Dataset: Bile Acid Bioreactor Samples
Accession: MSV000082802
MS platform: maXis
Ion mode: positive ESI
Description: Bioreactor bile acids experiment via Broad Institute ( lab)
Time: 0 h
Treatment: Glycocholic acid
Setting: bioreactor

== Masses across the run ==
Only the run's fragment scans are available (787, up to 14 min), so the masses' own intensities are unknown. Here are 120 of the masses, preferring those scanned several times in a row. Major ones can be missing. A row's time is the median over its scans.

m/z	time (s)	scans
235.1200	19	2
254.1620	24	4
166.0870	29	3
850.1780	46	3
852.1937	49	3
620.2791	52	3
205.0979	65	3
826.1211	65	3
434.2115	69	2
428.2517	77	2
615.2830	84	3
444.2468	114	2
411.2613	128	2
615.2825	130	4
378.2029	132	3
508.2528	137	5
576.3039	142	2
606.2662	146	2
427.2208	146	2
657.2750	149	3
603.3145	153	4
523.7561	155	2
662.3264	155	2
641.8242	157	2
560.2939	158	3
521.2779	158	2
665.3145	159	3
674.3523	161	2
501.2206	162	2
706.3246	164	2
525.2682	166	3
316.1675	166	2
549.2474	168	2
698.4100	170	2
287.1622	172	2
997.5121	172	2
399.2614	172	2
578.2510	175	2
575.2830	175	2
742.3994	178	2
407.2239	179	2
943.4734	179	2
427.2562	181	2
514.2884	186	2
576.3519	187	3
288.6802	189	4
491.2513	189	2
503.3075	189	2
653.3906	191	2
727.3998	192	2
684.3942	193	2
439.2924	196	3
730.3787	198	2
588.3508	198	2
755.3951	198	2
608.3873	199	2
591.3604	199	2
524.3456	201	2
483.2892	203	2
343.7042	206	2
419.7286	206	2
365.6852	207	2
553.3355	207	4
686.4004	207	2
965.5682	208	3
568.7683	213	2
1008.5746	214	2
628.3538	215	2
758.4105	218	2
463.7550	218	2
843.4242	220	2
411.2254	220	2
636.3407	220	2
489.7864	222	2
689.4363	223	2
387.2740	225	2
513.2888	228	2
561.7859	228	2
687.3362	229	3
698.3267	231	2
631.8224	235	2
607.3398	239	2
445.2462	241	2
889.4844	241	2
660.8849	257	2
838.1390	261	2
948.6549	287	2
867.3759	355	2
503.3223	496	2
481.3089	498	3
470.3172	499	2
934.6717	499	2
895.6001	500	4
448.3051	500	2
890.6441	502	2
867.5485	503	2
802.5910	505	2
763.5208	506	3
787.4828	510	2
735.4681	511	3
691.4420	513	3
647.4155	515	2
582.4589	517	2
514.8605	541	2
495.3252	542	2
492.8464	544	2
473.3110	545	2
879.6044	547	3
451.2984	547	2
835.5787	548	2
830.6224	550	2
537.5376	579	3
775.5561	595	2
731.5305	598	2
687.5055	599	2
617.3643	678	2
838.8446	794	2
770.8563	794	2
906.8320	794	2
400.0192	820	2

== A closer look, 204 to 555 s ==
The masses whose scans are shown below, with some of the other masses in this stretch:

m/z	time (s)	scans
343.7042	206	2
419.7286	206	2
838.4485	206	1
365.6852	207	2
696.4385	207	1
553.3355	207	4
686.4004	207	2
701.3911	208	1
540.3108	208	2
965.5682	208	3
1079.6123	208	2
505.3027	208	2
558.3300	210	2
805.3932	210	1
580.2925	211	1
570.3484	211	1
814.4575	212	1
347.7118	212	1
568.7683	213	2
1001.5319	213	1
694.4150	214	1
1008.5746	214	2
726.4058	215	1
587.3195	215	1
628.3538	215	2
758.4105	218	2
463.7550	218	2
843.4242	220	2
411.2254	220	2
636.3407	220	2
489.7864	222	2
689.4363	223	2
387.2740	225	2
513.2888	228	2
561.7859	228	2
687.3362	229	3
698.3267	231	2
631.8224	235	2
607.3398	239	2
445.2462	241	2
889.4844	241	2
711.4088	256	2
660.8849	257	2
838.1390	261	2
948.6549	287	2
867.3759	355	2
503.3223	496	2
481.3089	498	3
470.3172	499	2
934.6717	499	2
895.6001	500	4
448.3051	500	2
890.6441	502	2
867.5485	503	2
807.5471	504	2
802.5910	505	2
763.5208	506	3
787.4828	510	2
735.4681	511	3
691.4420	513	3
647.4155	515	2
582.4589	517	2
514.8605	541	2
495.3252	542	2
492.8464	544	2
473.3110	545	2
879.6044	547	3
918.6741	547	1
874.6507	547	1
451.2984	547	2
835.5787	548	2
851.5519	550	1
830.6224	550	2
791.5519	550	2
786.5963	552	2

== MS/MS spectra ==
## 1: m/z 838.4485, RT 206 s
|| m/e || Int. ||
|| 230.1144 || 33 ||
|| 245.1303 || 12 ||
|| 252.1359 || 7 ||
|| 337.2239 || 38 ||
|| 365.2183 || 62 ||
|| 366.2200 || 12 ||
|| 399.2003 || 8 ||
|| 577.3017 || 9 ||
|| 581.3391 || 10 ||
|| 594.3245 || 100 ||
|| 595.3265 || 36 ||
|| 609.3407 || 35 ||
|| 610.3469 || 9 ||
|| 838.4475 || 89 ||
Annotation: Tentatively CCC(C)C(NC(=O)C1CCCN1C(=O)CNC(=O)C1CCCN1C(=O)C(Cc1ccccc1)NC(=O)C1CCCN1)C(=O)N1CCCC1C(=O)NC(CC(N)=O)C(=O)O or a related isomer (C41H59N9O10, [M+H]+). (p = 0.52)

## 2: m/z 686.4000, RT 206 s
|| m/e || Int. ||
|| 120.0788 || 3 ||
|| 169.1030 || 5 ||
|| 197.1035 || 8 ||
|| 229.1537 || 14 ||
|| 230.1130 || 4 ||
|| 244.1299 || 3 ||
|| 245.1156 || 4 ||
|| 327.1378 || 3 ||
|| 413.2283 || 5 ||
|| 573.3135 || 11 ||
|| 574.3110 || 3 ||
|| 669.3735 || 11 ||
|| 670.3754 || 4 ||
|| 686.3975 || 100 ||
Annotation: Tentatively CCC(C)C(NC(=O)C1CCCN1C(=O)C(Cc1ccccc1)NC(=O)C1CCCN1C(=O)CNC(=O)C(N)CCCNC(=N)N)C(=O)O or a related isomer (C33H51N9O7, [M+H]+). (p = 0.65). Class: Polypeptides. This scan alone may not settle the call.
Peak formulas, by exact mass:
  669.3735 C33H49N8O7+ loss of NH3
  686.3975 C33H52N9O7+ (precursor)

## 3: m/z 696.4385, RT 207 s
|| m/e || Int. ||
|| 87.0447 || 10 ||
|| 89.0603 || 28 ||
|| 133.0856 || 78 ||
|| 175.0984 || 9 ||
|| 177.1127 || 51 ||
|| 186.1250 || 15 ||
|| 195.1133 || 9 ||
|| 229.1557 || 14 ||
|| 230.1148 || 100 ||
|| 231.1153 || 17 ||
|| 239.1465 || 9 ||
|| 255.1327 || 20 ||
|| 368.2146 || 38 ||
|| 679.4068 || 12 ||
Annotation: Best ion formula, uncertain: C30H66NO16+. (p = 0.75).
Peak formulas, by exact mass:
  87.0447 C4H7O2+
  89.0603 C4H9O2+
  133.0856 C6H13O3+
  175.0984 C8H15O4+
  177.1127 C8H17O4+
  679.4068 C30H63O16+ loss of NH3

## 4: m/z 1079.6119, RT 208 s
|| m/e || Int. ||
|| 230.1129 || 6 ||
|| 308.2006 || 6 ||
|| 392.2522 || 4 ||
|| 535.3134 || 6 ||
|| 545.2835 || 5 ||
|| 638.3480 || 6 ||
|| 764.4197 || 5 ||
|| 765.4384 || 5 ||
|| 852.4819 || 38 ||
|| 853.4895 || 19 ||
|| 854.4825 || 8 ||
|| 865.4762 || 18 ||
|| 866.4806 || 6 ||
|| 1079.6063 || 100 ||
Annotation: Best ion formula, uncertain: C49H83N12O15+. (p = 0.59)

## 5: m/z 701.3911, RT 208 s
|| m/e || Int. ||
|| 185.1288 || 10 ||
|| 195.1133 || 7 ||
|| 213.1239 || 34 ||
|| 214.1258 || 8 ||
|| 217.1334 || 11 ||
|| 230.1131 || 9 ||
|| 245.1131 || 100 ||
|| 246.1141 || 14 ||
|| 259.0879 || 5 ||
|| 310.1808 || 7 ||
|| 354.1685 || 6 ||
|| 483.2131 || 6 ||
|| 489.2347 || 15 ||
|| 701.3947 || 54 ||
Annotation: Tentatively HO-PEG15-OH, OCCOCCOCCOCCOCCOCCOCCOCCOCCOCCOCCOCCOCCOCCOCCO (C30H62O16, [M+Na]+). Another ion of the same compound would help confirm this. (p = 0.67)

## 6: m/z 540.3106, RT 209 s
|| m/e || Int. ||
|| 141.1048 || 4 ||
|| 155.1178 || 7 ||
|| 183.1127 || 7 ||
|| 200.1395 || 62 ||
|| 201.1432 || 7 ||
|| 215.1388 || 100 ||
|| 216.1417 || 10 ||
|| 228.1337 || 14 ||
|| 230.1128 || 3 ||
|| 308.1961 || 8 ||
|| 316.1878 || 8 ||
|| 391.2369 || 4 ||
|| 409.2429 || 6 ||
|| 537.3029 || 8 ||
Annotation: Candidate ion formulas, none certain: C27H46N3O6S+ 0.44.

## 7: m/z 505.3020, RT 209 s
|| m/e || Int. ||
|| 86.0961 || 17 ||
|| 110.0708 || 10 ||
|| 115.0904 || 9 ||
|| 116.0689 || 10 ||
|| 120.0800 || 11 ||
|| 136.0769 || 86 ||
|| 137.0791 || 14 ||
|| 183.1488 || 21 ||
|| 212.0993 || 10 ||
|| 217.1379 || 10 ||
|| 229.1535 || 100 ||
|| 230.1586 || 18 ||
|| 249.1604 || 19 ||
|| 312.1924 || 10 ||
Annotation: Tentatively CCC(C)C(NC(=O)C1CCCN1C(=O)C(NC(=O)C(N)Cc1ccc(O)cc1)C(C)CC)C(=O)O or a related isomer (C26H40N4O6, [M+H]+). This scan alone may not settle the call. (p = 0.52).
Possible structures for C26H40N4O6 [M+H]+ (probability):
  CCC(C)C(NC(=O)C1CCCN1C(=O)C(NC(=O)C(N)Cc1ccc(O)cc1)C(C)CC)C(=O)O: 0.34
  CCC(C)C(NC(=O)C1CCCN1C(=O)C(CC(C)C)NC(=O)C(N)Cc1ccc(O)cc1)C(=O)O (in silico): 0.03
  not listed: 0.63
Peak formulas, by exact mass:
  86.0961 C5H12N+
  110.0708 C5H8N3+
  120.0800 C8H10N+
  136.0769 C8H10NO+
  183.1488 C10H19N2O+
  229.1535 C11H21N2O3+
  249.1604 C14H21N2O2+
  312.1924 C15H26N3O4+

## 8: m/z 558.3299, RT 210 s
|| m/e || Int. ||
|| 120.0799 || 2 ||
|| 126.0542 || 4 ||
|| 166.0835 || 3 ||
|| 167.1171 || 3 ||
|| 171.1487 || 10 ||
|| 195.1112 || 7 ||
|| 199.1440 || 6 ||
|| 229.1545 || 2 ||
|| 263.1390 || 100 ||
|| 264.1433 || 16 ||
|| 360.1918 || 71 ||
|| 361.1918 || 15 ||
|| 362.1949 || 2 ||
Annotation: Likely CC(C)C(N)C(=O)NC(C(=O)N1CCCC1C(=O)N1CCCC1C(=O)NC(Cc1ccccc1)C(=O)O)C(C)C or a close isomer (C29H43N5O6, [M+H]+). (p = 0.78). Class: Polypeptides.
Peak formulas, by exact mass:
  171.1487 C9H19N2O+
  199.1440 C10H19N2O2+
  263.1390 C14H19N2O3+
  361.1918 C18H25N4O4+

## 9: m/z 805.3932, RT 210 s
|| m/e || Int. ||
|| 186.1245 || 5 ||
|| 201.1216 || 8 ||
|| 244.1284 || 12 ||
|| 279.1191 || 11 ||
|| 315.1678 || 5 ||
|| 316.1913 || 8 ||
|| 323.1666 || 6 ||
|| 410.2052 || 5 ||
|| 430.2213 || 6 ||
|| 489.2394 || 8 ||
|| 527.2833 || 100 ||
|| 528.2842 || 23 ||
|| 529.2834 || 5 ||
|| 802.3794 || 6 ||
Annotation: C37H57N8O10S+; most likely C37H56N8O10S as [M+H]+. No structure assigned. This scan alone may not settle the call. (p = 0.77).
Possible structures for C37H56N8O10S [M+H]+ (probability):
  CSCCC(N)C(=O)NC(Cc1ccccc1)C(=O)N1CCCC1C(=O)N1CCCC1C(=O)NC(CCC(N)=O)C(=O)NC(CO)C(=O)NC(C(=O)O)C(C)C (in silico): 0.15
  not listed: 0.85
Peak formulas, by exact mass:
  186.1245 C8H16N3O2+

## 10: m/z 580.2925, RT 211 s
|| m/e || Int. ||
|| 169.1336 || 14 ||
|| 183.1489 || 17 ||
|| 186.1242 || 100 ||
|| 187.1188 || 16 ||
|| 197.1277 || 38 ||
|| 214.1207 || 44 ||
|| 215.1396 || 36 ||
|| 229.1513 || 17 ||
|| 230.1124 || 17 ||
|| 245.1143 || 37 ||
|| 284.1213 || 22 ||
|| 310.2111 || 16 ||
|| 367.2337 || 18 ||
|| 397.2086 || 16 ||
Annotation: No annotation.

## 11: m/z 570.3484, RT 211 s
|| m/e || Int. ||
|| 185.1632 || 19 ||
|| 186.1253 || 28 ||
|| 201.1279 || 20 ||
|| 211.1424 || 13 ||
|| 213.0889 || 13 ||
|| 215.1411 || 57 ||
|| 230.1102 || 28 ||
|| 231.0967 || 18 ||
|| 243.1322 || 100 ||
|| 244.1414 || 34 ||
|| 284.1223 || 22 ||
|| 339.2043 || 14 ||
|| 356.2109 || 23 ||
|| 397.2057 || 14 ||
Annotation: No annotation.

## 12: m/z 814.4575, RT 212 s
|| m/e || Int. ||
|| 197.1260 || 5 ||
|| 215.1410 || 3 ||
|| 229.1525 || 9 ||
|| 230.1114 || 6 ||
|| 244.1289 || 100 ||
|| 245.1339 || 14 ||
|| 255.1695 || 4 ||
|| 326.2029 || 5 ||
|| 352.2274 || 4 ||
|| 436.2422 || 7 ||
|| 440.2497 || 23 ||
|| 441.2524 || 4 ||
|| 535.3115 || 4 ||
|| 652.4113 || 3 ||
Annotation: C37H64N7O13+; most likely C37H63N7O13 as [M+H]+. No structure assigned. (p = 0.74).
Peak formulas, by exact mass:
  197.1260 C5H17N4O4+
  229.1525 C11H21N2O3+
  326.2029 C11H28N5O6+

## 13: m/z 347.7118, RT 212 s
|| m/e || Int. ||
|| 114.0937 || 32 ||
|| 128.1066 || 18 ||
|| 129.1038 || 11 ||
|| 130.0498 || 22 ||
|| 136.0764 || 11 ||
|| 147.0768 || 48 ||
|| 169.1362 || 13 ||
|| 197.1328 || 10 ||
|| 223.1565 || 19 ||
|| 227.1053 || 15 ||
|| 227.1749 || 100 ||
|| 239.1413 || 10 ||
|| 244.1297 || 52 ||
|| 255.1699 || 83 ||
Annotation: No confident match or formula.

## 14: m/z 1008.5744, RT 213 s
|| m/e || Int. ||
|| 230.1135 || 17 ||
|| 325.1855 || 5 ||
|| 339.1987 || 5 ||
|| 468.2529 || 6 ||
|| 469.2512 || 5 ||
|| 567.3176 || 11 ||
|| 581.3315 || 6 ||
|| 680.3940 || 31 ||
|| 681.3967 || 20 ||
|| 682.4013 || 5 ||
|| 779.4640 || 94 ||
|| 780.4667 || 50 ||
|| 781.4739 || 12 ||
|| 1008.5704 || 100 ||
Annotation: Tentatively CCC(C)C(NC(=O)C(CCC(=O)O)NC(=O)C(CC(C)C)NC(=O)C(CCC(N)=O)NC(=O)C1CCCN1C(=O)C(N)C(C)C)C(=O)NC(C(=O)N1CCCC1C(=O)NC(CC(N)=O)C(=O)O)C(C)C or a related isomer (C46H77N11O14, [M+H]+). (p = 0.61)

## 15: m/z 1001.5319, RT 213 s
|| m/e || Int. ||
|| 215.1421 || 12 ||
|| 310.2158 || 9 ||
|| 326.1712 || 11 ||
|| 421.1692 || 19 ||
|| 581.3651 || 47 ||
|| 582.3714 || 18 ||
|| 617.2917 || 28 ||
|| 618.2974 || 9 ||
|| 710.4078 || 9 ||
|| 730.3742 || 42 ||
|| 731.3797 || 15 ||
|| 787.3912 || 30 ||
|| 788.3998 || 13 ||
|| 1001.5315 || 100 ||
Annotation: Tentatively CC(C)CC(NC(=O)C(NC(=O)C1CCCN1C(=O)C(CCC(=O)O)NC(=O)C(CCC(N)=O)NC(=O)C(N)Cc1ccc(O)cc1)C(C)C)C(=O)NCC(=O)N1CCCC1C(=O)NC(C(=O)O)C(C)C or a related isomer (C47H72N10O14, [M+H]+). (p = 0.51).
Possible structures for C47H72N10O14 [M+H]+ (probability):
  CC(C)CC(NC(=O)C(NC(=O)C1CCCN1C(=O)C(CCC(=O)O)NC(=O)C(CCC(N)=O)NC(=O)C(N)Cc1ccc(O)cc1)C(C)C)C(=O)NCC(=O)N1CCCC1C(=O)NC(C(=O)O)C(C)C: 0.43
  not listed: 0.57

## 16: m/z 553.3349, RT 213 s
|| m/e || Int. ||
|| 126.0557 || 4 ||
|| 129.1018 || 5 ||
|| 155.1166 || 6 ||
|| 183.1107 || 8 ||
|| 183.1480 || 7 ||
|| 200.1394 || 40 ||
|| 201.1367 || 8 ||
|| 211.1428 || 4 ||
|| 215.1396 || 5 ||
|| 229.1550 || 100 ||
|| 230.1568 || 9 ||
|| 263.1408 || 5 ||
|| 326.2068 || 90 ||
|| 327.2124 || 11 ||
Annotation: C26H45N6O7+; most likely C26H44N6O7 as [M+H]+. No structure assigned. This scan alone may not settle the call. (p = 0.93).
Peak formulas, by exact mass:
  126.0557 C6H8NO2+
  129.1018 C6H13N2O+
  183.1107 C4H15N4O4+
  200.1394 C9H18N3O2+
  215.1396 C10H19N2O3+
  229.1550 C11H21N2O3+

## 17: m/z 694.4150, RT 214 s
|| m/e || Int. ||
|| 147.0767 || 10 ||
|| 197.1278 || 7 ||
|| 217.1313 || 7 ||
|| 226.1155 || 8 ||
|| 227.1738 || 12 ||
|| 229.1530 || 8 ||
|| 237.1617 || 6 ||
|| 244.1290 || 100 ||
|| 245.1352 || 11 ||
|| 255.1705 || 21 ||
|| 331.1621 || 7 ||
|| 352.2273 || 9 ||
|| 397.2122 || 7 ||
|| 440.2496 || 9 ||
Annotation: C33H56N7O9+; most likely C33H55N7O9 as [M+H]+. No structure assigned. (p = 0.72).
Peak formulas, by exact mass:
  147.0767 C5H11N2O3+
  197.1278 C10H17N2O2+
  217.1313 C8H17N4O3+
  226.1155 C5H16N5O5+
  227.1738 C12H23N2O2+
  229.1530 C11H21N2O3+
  255.1705 C13H23N2O3+

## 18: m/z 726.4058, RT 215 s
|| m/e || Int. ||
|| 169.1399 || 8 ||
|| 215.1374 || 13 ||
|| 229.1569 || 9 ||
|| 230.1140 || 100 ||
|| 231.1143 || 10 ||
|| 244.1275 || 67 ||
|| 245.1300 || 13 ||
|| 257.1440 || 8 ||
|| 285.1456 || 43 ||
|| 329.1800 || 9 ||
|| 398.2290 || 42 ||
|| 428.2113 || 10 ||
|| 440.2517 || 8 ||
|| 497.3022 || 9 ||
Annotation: Best ion formula, uncertain: C33H56N7O11+. (p = 0.59).
Peak formulas, by exact mass:
  231.1143 C13H15N2O2+
  257.1440 C7H21N4O6+

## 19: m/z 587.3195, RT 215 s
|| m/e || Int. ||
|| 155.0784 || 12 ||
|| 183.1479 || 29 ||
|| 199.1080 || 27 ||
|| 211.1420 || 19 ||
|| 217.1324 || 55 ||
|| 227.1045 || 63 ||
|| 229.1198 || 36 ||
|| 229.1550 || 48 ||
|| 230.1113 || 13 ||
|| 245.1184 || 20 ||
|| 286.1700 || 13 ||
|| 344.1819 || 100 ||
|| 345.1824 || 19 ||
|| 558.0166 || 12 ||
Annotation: No confident match or formula.

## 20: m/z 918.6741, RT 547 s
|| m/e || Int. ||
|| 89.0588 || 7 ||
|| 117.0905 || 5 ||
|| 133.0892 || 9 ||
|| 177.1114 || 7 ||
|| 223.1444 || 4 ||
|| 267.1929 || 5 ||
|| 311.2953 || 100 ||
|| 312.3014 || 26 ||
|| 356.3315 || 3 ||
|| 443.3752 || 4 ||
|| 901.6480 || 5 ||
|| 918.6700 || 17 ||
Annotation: Tentatively CCCCCCCCCCCCCCCCCC(=O)OCCOCCOCCOCCOCCOCCOCCOCCOCCOCCOCCOCCOCCOCCO or a related isomer (C46H92O16, [M+NH4]+). (p = 0.68).
Peak formulas, by exact mass:
  89.0588 C4H9O2+
  117.0905 C6H13O2+
  177.1114 C8H17O4+
  267.1929 C16H27O3+
  311.2953 C20H39O2+
  443.3752 C26H51O5+
  901.6480 C46H93O16+ loss of NH3
  918.6700 C46H96NO16+ (precursor)

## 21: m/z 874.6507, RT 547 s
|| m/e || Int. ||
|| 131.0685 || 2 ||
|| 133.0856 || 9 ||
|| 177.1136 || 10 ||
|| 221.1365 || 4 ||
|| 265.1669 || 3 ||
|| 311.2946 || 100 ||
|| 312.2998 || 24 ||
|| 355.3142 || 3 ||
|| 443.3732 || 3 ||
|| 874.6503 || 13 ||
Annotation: C44H92NO15+; most likely C44H88O15 as [M+NH4]+. No structure assigned. This scan alone may not settle the call. (p = 0.79).
Possible structures for C44H88O15 [M+NH4]+ (probability):
  CCCCCCCCCCCCCCCCCC(=O)OCCOCCOCCOCCOCCOCCOCCOCCOCCOCCOCCOCCOCCO (in silico): 0.16
  not listed: 0.84
Peak formulas, by exact mass:
  133.0856 C6H13O3+
  177.1136 C8H17O4+
  221.1365 C10H21O5+
  311.2946 C20H39O2+
  874.6503 C44H92NO15+ (precursor)

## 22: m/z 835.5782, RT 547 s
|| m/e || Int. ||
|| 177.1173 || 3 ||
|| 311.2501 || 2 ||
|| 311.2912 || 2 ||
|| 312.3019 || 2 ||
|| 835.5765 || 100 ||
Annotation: The ion is C42H84NaO14+. Another ion of the same compound would help confirm this.

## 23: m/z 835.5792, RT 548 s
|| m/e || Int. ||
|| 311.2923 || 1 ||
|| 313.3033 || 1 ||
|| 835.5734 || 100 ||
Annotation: Tentatively CCCCCCCCCCCCCCCCCC(=O)OCCOCCOCCOCCOCCOCCOCCOCCOCCOCCOCCOCCO or a related isomer (C42H84O14, [M+Na]+). (p = 0.68). Class: Fatty Acyls. Another ion of the same compound would help confirm this.
Peak formulas, by exact mass:
  311.2923 C20H39O2+
  835.5734 C42H84NaO14+ (precursor)

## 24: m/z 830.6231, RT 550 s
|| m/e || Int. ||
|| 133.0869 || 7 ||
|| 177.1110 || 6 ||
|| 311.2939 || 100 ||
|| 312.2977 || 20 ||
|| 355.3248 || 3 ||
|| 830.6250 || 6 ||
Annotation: Appears at about the same time as scan 23, and together they fit one molecule, C42H84O14, as [M+Na]+ there and [M+NH4]+ here. Likely CCCCCCCCCCCCCCCCCC(=O)OCCOCCOCCOCCOCCOCCOCCOCCOCCOCCOCCOCCO or a close isomer (C42H84O14, [M+NH4]+). (p = 0.71).
Peak formulas, by exact mass:
  133.0869 C6H13O3+
  177.1110 C8H17O4+
  311.2939 C20H39O2+
  830.6250 C42H88NO14+ (precursor)

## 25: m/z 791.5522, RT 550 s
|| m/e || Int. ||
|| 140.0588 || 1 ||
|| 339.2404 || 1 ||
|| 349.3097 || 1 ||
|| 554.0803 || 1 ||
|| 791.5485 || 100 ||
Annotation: Tentatively CCCCCCCCCCCCCCCCCC(=O)OCCOCCOCCOCCOCCOCCOCCOCCOCCOCCOCCO or a related isomer (C40H80O13, [M+Na]+). Another ion of the same compound would help confirm this. (p = 0.62).
Peak formulas, by exact mass:
  339.2404 C16H35O7+
  791.5485 C40H80NaO13+ (precursor)

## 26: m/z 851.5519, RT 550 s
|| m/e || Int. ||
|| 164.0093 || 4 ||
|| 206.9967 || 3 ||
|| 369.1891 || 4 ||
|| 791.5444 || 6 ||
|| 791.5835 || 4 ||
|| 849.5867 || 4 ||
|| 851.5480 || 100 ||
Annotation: Appears at about the same time as scan 24, and the two masses fit one molecule, C42H84O14, as [M+NH4]+ there and [M+K]+ here. So this ion is probably C42H84KO14+.

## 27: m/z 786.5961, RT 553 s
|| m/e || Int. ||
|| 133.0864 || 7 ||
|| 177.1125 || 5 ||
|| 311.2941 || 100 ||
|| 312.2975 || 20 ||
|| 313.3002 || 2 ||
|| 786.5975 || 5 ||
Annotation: Appears at about the same time as scan 25, and the two masses fit one molecule, C40H80O13, as [M+Na]+ there and [M+NH4]+ here. Tentatively CCCCCCCCCCCCCCCCCC(=O)OCCOCCOCCOCCOCCOCCOCCOCCOCCOCCOCCO or a related isomer (C40H80O13, [M+NH4]+). (p = 0.67).
Peak formulas, by exact mass:
  133.0864 C6H13O3+
  177.1125 C8H17O4+
  311.2941 C20H39O2+
  786.5975 C40H84NO13+ (precursor)

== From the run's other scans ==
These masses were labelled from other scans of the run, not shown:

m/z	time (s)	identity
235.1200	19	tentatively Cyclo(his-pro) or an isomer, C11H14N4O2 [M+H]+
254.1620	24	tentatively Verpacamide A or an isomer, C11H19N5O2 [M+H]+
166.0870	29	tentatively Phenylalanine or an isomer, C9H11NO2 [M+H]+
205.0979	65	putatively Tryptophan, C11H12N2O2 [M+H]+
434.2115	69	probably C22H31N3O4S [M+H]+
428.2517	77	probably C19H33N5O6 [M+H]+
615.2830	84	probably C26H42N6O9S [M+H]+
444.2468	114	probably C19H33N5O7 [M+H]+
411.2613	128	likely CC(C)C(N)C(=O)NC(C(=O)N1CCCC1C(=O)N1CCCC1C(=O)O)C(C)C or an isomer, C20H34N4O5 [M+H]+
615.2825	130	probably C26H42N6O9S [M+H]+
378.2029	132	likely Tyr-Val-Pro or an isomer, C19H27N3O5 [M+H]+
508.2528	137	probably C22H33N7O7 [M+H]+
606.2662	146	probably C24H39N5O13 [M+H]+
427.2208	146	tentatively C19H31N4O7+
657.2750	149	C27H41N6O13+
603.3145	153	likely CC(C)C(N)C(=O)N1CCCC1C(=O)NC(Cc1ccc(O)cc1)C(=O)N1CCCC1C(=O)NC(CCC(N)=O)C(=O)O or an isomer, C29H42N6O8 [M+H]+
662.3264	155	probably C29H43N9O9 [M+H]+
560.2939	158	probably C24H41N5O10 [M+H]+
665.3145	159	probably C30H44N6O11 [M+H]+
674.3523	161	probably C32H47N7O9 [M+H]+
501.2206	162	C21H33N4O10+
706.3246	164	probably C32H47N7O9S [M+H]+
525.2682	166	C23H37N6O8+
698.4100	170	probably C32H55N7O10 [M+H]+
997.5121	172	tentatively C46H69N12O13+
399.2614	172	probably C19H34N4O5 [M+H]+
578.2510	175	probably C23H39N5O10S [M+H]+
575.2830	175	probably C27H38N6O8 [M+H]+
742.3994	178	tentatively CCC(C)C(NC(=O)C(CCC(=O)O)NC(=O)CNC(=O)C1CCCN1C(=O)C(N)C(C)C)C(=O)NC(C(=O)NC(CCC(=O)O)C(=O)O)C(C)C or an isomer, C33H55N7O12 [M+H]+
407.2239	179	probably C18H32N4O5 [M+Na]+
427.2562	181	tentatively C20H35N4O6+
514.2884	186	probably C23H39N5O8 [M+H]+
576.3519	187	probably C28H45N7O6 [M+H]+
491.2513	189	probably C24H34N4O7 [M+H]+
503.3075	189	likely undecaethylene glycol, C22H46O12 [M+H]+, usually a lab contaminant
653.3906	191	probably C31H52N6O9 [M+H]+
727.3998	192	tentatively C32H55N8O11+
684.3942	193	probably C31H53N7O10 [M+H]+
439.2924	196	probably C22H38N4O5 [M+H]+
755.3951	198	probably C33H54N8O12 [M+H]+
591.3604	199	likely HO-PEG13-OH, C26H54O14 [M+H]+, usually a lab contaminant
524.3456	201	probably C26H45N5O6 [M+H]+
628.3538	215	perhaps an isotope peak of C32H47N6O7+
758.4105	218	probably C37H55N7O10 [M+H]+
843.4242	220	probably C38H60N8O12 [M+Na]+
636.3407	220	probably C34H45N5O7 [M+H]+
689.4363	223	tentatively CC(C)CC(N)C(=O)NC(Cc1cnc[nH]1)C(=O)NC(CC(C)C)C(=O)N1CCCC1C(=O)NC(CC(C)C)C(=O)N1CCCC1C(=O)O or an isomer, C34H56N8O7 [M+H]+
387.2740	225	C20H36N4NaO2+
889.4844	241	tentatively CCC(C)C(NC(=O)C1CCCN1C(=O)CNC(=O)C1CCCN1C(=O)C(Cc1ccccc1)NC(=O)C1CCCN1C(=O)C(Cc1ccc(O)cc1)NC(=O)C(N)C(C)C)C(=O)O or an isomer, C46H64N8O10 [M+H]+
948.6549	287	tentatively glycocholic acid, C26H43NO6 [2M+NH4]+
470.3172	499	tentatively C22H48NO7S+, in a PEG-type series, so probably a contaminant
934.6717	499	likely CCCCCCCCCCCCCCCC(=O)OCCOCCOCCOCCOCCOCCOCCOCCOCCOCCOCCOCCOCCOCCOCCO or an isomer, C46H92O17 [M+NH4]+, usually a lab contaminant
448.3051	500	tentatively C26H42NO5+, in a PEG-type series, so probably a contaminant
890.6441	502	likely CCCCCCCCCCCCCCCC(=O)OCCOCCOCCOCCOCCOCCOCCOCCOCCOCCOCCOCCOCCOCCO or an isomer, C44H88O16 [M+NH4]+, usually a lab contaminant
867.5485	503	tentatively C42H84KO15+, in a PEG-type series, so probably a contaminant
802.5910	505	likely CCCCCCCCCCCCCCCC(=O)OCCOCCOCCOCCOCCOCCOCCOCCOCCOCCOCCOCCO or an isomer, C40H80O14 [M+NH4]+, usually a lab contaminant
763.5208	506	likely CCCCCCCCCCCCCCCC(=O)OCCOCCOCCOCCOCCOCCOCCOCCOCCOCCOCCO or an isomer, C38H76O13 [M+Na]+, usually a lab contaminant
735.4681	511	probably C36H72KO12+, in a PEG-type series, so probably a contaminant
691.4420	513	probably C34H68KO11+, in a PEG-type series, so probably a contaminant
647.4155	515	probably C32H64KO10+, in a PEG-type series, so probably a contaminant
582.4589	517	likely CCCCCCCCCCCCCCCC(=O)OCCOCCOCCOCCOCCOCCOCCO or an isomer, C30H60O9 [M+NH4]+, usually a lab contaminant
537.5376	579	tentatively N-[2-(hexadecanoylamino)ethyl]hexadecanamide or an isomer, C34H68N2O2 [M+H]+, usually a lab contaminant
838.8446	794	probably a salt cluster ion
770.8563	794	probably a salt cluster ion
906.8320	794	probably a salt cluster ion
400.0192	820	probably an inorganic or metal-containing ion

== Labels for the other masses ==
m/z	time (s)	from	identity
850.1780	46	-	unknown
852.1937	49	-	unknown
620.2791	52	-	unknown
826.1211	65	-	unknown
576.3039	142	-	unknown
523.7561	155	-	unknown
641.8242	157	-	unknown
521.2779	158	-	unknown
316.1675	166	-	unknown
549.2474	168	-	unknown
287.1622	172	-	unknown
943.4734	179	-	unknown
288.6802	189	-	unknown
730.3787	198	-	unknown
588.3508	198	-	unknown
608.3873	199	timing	probably [M+NH4]+ of the molecule that gives 591.3604 (likely HO-PEG13-OH), usually a lab contaminant
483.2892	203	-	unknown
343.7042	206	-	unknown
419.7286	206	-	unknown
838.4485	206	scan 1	tentatively CCC(C)C(NC(=O)C1CCCN1C(=O)CNC(=O)C1CCCN1C(=O)C(Cc1ccccc1)NC(=O)C1CCCN1)C(=O)N1CCCC1C(=O)NC(CC(N)=O)C(=O)O or an isomer, C41H59N9O10 [M+H]+
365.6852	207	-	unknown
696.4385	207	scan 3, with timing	probably [M+NH4]+ of the molecule that gives 701.3911 (tentatively HO-PEG15-OH), usually a lab contaminant
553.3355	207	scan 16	probably C26H44N6O7 [M+H]+
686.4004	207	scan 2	tentatively CCC(C)C(NC(=O)C1CCCN1C(=O)C(Cc1ccccc1)NC(=O)C1CCCN1C(=O)CNC(=O)C(N)CCCNC(=N)N)C(=O)O or an isomer, C33H51N9O7 [M+H]+
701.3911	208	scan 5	tentatively HO-PEG15-OH, C30H62O16 [M+Na]+, usually a lab contaminant
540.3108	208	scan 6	unknown
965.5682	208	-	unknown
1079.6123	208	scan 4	tentatively C49H83N12O15+
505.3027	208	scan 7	tentatively CCC(C)C(NC(=O)C1CCCN1C(=O)C(NC(=O)C(N)Cc1ccc(O)cc1)C(C)CC)C(=O)O or an isomer, C26H40N4O6 [M+H]+
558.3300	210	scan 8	likely CC(C)C(N)C(=O)NC(C(=O)N1CCCC1C(=O)N1CCCC1C(=O)NC(Cc1ccccc1)C(=O)O)C(C)C or an isomer, C29H43N5O6 [M+H]+
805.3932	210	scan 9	probably C37H56N8O10S [M+H]+
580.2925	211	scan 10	unknown
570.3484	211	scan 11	unknown
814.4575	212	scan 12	probably C37H63N7O13 [M+H]+
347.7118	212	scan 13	unknown
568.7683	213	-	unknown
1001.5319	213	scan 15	tentatively CC(C)CC(NC(=O)C(NC(=O)C1CCCN1C(=O)C(CCC(=O)O)NC(=O)C(CCC(N)=O)NC(=O)C(N)Cc1ccc(O)cc1)C(C)C)C(=O)NCC(=O)N1CCCC1C(=O)NC(C(=O)O)C(C)C or an isomer, C47H72N10O14 [M+H]+
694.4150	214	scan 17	probably C33H55N7O9 [M+H]+
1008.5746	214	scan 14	tentatively CCC(C)C(NC(=O)C(CCC(=O)O)NC(=O)C(CC(C)C)NC(=O)C(CCC(N)=O)NC(=O)C1CCCN1C(=O)C(N)C(C)C)C(=O)NC(C(=O)N1CCCC1C(=O)NC(CC(N)=O)C(=O)O)C(C)C or an isomer, C46H77N11O14 [M+H]+
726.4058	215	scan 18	tentatively C33H56N7O11+
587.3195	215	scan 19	unknown
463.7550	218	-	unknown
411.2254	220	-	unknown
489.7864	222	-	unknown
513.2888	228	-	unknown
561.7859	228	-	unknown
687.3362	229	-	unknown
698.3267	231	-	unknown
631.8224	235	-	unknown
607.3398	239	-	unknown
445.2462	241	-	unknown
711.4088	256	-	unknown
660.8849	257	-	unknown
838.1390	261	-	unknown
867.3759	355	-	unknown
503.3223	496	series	likely a PEG-type polymer or detergent, one of a series 44.026 Da apart in neutral mass
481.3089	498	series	likely a PEG-type polymer or detergent, one of a series 44.026 Da apart in neutral mass
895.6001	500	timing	probably [M+Na]+ of the molecule that gives 890.6441 (C44H88O16), usually a lab contaminant
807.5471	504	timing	probably [M+Na]+ of the molecule that gives 802.5910 (C40H80O14), usually a lab contaminant
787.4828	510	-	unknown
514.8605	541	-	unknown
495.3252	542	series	likely a PEG-type polymer or detergent, one of a series 44.026 Da apart in neutral mass
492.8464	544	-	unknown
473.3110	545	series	likely a PEG-type polymer or detergent, one of a series 44.026 Da apart in neutral mass
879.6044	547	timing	probably [M+Na]+ of the molecule that gives 874.6507 (C44H88O15), in a PEG-type series, so probably a contaminant
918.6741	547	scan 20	tentatively CCCCCCCCCCCCCCCCCC(=O)OCCOCCOCCOCCOCCOCCOCCOCCOCCOCCOCCOCCOCCOCCO or an isomer, C46H92O16 [M+NH4]+, usually a lab contaminant
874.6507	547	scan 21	probably C44H88O15 [M+NH4]+, in a PEG-type series, so probably a contaminant
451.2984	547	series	likely a PEG-type polymer or detergent, one of a series 44.026 Da apart in neutral mass
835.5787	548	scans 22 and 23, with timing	probably [M+Na]+ of the molecule that gives 830.6224 (C42H84O14), usually a lab contaminant
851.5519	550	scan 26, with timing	probably [M+K]+ of the molecule that gives 830.6224 (C42H84O14), usually a lab contaminant
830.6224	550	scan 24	likely CCCCCCCCCCCCCCCCCC(=O)OCCOCCOCCOCCOCCOCCOCCOCCOCCOCCOCCOCCO or an isomer, C42H84O14 [M+NH4]+, usually a lab contaminant
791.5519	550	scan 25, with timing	probably [M+Na]+ of the molecule that gives 786.5963 (C40H80O13), usually a lab contaminant
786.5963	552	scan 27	tentatively CCCCCCCCCCCCCCCCCC(=O)OCCOCCOCCOCCOCCOCCOCCOCCOCCOCCOCCO or an isomer, C40H80O13 [M+NH4]+, usually a lab contaminant
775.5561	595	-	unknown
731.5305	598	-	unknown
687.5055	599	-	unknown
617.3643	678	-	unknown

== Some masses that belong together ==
- At 199 s, 2 masses probably come from one molecule, likely HO-PEG13-OH (C26H54O14), usually a lab contaminant: 591.3604 [M+H]+ and 608.3873 [M+NH4]+.
- At 208 s, 2 masses probably come from one molecule, tentatively HO-PEG15-OH (C30H62O16), usually a lab contaminant: 701.3911 [M+Na]+ and 696.4385 [M+NH4]+.
- At 502 s, 2 masses probably come from one molecule, likely CCCCCCCCCCCCCCCC(=O)OCCOCCOCCOCCOCCOCCOCCOCCOCCOCCOCCOCCOCCOCCO or an isomer (C44H88O16), usually a lab contaminant: 890.6441 [M+NH4]+ and 895.6001 [M+Na]+.
- At 505 s, 2 masses probably come from one molecule, likely CCCCCCCCCCCCCCCC(=O)OCCOCCOCCOCCOCCOCCOCCOCCOCCOCCOCCOCCO or an isomer (C40H80O14), usually a lab contaminant: 802.5910 [M+NH4]+ and 807.5471 [M+Na]+.
- At 547 s, 2 masses probably come from one molecule, C44H88O15, in a PEG-type series, so probably a contaminant: 874.6507 [M+NH4]+ and 879.6044 [M+Na]+.
- At 550 s, 3 masses probably come from one molecule, likely CCCCCCCCCCCCCCCCCC(=O)OCCOCCOCCOCCOCCOCCOCCOCCOCCOCCOCCOCCO or an isomer (C42H84O14), usually a lab contaminant: 830.6224 [M+NH4]+, 835.5787 [M+Na]+ and 851.5519 [M+K]+.
- At 552 s, 2 masses probably come from one molecule, tentatively CCCCCCCCCCCCCCCCCC(=O)OCCOCCOCCOCCOCCOCCOCCOCCOCCOCCOCCO or an isomer (C40H80O13), usually a lab contaminant: 786.5963 [M+NH4]+ and 791.5519 [M+Na]+.